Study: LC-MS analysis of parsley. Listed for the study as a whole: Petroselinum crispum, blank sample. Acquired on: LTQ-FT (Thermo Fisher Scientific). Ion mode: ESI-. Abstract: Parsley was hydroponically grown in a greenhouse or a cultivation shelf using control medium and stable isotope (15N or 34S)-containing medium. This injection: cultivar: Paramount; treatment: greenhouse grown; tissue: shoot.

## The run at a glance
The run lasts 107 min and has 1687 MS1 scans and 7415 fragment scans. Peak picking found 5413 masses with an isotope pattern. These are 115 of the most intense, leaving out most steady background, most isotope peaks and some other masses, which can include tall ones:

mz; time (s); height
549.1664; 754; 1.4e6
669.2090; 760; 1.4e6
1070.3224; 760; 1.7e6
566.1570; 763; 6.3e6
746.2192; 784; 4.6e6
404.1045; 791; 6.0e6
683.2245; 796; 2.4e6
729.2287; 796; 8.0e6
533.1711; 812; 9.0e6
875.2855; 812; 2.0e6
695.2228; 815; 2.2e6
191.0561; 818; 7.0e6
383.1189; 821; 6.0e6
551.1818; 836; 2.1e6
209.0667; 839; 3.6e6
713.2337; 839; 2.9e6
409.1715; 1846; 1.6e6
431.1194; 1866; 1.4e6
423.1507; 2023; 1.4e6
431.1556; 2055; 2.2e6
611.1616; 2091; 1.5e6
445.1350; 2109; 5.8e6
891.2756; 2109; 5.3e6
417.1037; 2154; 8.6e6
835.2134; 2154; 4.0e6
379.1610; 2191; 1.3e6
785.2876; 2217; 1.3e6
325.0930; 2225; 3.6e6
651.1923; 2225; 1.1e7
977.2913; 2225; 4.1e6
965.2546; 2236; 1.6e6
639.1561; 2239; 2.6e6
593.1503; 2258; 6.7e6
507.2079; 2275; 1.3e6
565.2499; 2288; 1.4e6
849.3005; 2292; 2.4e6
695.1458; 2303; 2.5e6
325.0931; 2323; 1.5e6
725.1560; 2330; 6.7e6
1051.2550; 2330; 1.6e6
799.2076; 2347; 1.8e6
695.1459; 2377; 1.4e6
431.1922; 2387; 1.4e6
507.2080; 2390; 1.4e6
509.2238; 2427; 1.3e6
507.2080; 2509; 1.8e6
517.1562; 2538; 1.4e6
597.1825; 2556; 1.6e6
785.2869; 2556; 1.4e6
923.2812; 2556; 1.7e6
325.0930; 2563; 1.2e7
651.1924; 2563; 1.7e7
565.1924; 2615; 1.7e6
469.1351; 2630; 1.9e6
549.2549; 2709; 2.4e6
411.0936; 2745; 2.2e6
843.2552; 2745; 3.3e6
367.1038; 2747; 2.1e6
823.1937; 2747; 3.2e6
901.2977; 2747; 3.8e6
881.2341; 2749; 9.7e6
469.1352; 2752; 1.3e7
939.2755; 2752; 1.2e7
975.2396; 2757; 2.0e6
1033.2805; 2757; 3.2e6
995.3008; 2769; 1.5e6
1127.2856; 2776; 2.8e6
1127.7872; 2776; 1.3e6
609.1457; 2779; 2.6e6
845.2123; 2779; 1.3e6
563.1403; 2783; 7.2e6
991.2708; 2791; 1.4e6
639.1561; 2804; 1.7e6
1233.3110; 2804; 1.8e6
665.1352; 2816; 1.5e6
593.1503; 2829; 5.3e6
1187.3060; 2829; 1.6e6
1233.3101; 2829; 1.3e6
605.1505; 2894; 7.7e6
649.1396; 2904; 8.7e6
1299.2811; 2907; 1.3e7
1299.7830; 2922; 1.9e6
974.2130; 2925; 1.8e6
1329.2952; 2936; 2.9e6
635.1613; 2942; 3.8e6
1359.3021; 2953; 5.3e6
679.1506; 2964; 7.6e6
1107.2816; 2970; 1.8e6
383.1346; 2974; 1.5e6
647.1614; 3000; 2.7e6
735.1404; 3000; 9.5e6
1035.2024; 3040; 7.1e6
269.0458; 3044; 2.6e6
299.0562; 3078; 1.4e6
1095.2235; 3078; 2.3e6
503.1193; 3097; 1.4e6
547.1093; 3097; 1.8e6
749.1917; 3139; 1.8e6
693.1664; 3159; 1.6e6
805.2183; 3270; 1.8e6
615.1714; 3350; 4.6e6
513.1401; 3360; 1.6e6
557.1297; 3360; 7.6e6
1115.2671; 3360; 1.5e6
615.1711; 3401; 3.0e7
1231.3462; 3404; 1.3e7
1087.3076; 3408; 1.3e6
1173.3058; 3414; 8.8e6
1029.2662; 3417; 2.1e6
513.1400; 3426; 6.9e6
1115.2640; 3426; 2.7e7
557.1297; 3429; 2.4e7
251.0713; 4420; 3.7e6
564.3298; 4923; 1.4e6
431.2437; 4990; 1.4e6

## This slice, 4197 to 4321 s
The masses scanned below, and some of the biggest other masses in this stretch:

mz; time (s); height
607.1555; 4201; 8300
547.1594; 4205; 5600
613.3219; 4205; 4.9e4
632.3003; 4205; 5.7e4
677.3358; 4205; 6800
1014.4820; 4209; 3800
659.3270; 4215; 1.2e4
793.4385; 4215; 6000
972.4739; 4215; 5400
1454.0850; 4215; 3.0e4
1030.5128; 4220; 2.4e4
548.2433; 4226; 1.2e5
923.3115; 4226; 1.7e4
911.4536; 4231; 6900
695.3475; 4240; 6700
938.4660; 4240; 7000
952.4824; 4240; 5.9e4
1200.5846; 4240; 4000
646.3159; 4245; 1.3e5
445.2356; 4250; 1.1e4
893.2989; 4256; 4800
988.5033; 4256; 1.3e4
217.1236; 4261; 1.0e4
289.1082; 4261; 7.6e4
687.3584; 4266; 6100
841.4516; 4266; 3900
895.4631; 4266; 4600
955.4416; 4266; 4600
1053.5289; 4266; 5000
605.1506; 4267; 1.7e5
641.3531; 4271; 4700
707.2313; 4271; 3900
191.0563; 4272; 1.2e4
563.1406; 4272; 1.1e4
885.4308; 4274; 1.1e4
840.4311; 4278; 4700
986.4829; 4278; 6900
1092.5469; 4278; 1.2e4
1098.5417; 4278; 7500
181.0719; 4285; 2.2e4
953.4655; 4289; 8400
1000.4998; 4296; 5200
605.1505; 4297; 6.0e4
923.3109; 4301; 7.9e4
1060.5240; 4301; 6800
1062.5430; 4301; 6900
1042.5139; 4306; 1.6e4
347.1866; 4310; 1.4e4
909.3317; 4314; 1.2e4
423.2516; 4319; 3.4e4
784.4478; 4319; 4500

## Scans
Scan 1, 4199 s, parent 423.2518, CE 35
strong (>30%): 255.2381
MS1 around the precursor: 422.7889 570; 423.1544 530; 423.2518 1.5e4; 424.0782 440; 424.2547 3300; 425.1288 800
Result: Tentative composition C20H40O7P-.

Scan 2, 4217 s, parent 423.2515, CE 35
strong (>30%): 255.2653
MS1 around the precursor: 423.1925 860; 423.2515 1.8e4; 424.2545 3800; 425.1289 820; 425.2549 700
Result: Tentative composition C20H40O7P-. This scan alone may not settle the call. Some main peaks are unassigned, so the spectrum may be mixed.

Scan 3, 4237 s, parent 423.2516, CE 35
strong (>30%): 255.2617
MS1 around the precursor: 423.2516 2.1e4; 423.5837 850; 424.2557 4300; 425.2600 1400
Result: Tentative composition C20H40O7P-. This scan alone may not settle the call. Some main peaks are unassigned, so the spectrum may be mixed.

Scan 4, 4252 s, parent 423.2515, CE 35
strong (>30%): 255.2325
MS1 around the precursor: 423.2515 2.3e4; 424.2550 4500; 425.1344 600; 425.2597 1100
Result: Tentative composition C20H40O7P-.
Structure candidates for C20H41O7P [M-H]-, most likely first:
CCCCCCCCCCCCCCCC(=O)OCC(O)COP(=O)(O)OC (26%)
something else (74%)
Fragment ions:
255.2325: C16H31O2- (loss of C4H9O5P)

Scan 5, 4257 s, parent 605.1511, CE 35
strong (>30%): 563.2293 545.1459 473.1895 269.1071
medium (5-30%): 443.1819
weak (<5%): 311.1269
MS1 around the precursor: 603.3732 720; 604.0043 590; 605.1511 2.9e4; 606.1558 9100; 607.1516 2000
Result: Tentative composition C28H29O15-. This scan alone may not settle the call. Some main peaks are unassigned, so the spectrum may be mixed.

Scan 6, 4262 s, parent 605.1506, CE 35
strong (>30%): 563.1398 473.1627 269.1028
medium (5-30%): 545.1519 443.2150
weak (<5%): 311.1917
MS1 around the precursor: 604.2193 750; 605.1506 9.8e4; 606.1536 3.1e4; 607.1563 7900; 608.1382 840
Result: Tentative composition C28H29O15-. This scan alone may not settle the call.
Structure candidates for C28H30O15 [M-H]-, most likely first:
CC(=O)OC1C(Oc2cc(O)c3c(=O)cc(-c4ccc(O)cc4)oc3c2)OC(COC2OCC(O)(CO)C2O)C(O)C1O (7%)
6''-Acetylapiin, CC(=O)OCC1OC(Oc2cc(O)c3c(=O)cc(-c4ccc(O)cc4)oc3c2)C(OC2OCC(O)(CO)C2O)C(O)C1O (6%)
CC(=O)OCC1OC(Oc2cc3c(c(O)c2C)C(=O)c2ccc(O)cc2C3=O)C(OC2OCC(O)C(O)C2O)C(O)C1O (3%)
something else (84%)
Fragment ions:
269.1028: C13H17O6-
563.1398: C26H27O14- (loss of C2H2O)

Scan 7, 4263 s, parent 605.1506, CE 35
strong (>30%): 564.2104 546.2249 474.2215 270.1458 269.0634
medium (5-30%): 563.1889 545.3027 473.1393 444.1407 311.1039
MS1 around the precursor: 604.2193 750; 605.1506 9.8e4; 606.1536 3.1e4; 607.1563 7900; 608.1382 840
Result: Tentative composition C28H29O15-. This scan alone may not settle the call. Some main peaks are unassigned, so the spectrum may be mixed.

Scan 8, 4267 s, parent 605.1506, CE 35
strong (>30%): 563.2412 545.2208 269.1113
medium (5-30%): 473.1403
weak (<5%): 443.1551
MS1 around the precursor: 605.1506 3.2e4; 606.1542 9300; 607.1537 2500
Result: Tentative composition C28H29O15-. This scan alone may not settle the call. Some main peaks are unassigned, so the spectrum may be mixed.

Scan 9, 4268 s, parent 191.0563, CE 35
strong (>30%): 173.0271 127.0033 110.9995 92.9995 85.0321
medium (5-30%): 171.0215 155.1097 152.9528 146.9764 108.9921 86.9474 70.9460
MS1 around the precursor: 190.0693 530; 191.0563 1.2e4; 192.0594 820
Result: Tentative composition C7H11O6-. Some main peaks are unassigned, so the spectrum may be mixed.

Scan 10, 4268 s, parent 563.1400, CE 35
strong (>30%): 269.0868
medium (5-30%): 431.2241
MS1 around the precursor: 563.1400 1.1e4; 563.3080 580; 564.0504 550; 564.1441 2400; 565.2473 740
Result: Ion C26H27O14-, likely [M-H]- of C26H28O14; structure open. This scan alone may not settle the call.
Structure candidates for C26H28O14 [M-H]-, most likely first:
Apiin, O=c1cc(-c2ccc(O)cc2)oc2cc(OC3OC(CO)C(O)C(O)C3OC3OCC(O)(CO)C3O)cc(O)c12 (21%)
O=c1cc(-c2ccc(O)cc2)oc2cc(OC3OC(CO)C(OC4OCC(O)(CO)C4O)C(O)C3O)cc(O)c12 (3%)
something else (76%)
Fragment ions:
269.0868: C9H17O9-

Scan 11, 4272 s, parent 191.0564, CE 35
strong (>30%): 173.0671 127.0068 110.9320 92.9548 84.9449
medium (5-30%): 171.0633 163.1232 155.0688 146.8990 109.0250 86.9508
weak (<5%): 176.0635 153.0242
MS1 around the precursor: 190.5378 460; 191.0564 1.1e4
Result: Tentative composition C7H11O6-. This scan alone may not settle the call. Some main peaks are unassigned, so the spectrum may be mixed.

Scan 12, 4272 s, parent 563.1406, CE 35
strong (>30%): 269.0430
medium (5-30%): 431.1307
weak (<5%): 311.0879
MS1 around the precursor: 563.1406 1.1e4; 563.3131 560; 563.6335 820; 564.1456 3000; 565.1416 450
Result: Tentative composition C26H27O14-. This scan alone may not settle the call.

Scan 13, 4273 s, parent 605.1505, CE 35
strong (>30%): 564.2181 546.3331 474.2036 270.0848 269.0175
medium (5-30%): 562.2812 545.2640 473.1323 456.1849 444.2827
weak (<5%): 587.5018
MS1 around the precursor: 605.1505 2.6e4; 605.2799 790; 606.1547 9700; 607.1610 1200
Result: Tentative composition C28H29O15-. This scan alone may not settle the call. Some main peaks are unassigned, so the spectrum may be mixed.

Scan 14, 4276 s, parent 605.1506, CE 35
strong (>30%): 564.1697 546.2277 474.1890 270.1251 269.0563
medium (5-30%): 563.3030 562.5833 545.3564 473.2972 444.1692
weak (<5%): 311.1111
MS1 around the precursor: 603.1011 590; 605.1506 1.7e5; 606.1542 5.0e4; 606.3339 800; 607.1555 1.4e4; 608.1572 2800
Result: Tentative composition C28H29O15-. This scan alone may not settle the call. Some main peaks are unassigned, so the spectrum may be mixed.

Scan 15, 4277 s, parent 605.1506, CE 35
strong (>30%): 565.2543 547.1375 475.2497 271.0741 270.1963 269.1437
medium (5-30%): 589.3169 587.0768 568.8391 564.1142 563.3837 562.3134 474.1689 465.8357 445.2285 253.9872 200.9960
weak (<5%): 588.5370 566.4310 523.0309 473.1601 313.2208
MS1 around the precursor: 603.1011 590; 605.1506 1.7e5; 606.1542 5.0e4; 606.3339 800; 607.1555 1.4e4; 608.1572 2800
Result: Tentative composition C28H29O15-. This scan alone may not settle the call. Some main peaks are unassigned, so the spectrum may be mixed.

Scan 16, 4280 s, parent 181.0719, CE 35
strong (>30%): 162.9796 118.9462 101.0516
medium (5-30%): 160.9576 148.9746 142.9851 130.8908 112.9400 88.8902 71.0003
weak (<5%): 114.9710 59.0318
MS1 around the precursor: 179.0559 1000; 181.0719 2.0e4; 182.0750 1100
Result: Tentative composition C6H13O6-. Some main peaks are unassigned, so the spectrum may be mixed.

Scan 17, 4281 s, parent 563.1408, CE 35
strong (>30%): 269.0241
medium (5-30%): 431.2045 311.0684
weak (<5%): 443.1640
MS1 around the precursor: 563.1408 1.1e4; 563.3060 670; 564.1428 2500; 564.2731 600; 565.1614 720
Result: Tentative composition C26H27O14-.

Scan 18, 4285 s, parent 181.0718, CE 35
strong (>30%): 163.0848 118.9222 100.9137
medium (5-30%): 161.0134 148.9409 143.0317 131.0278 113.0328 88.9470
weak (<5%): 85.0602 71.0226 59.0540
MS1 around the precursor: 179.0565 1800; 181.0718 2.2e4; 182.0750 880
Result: Tentative composition C6H13O6-. Some main peaks are unassigned, so the spectrum may be mixed.

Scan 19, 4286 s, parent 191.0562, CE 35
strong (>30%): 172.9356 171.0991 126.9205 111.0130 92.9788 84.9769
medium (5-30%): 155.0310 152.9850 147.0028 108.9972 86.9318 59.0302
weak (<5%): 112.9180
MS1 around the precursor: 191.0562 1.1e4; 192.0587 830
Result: Tentative composition C7H11O6-. Some main peaks are unassigned, so the spectrum may be mixed.

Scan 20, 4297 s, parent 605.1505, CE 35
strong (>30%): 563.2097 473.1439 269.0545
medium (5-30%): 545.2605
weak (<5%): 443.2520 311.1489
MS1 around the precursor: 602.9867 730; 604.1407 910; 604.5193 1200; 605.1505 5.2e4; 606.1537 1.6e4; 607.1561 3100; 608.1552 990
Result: Tentative composition C28H29O15-. This scan alone may not settle the call. Some main peaks are unassigned, so the spectrum may be mixed.

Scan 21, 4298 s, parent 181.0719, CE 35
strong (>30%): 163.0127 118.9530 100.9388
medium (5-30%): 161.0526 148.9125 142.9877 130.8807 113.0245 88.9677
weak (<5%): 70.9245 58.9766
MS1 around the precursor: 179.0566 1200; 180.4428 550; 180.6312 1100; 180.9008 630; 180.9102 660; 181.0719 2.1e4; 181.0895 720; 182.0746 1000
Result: Tentative composition C6H13O6-. Some main peaks are unassigned, so the spectrum may be mixed.

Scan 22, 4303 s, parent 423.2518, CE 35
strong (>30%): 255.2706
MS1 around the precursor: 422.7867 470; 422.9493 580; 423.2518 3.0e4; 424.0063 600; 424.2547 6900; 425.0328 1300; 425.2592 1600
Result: Tentative composition C20H40O7P-. This scan alone may not settle the call.

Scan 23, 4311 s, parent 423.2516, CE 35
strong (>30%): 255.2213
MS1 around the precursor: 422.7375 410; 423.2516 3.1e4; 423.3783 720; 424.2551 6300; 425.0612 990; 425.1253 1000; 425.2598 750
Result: Tentative composition C20H40O7P-. This scan alone may not settle the call. Some main peaks are unassigned, so the spectrum may be mixed.

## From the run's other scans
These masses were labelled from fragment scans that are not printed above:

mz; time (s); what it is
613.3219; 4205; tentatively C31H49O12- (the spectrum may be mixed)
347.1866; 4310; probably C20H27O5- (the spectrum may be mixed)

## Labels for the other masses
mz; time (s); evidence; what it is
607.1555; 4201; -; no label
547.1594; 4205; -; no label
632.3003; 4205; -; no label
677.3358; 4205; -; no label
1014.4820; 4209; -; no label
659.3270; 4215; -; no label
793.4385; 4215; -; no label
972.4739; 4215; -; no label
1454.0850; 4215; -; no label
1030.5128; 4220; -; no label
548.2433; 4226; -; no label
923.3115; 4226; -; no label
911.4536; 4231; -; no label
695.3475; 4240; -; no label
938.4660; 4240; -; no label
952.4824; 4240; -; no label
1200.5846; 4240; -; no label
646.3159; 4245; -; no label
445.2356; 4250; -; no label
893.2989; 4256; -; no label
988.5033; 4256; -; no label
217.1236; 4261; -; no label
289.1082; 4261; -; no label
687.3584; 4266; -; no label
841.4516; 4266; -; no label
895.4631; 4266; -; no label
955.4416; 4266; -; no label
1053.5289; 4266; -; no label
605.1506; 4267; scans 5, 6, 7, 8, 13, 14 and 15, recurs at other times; tentatively C28H29O15- (the spectrum may be mixed) (perhaps background, or a peak's tail)
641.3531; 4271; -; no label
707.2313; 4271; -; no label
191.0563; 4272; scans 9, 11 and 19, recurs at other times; tentatively C7H11O6- (the spectrum may be mixed) (perhaps background, or a peak's tail)
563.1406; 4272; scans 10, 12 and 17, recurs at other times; probably C26H28O14 [M-H]- (perhaps background, or a peak's tail)
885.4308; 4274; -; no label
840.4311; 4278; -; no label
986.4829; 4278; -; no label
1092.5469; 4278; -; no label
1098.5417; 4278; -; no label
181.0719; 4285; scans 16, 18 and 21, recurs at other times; tentatively C6H13O6- (the spectrum may be mixed) (perhaps background, or a peak's tail)
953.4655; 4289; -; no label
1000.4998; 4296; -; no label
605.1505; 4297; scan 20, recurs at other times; tentatively C28H29O15- (the spectrum may be mixed) (perhaps background, or a peak's tail)
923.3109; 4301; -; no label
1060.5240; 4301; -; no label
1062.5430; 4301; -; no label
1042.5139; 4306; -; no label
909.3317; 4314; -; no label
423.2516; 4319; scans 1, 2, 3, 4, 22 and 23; tentatively C20H40O7P-
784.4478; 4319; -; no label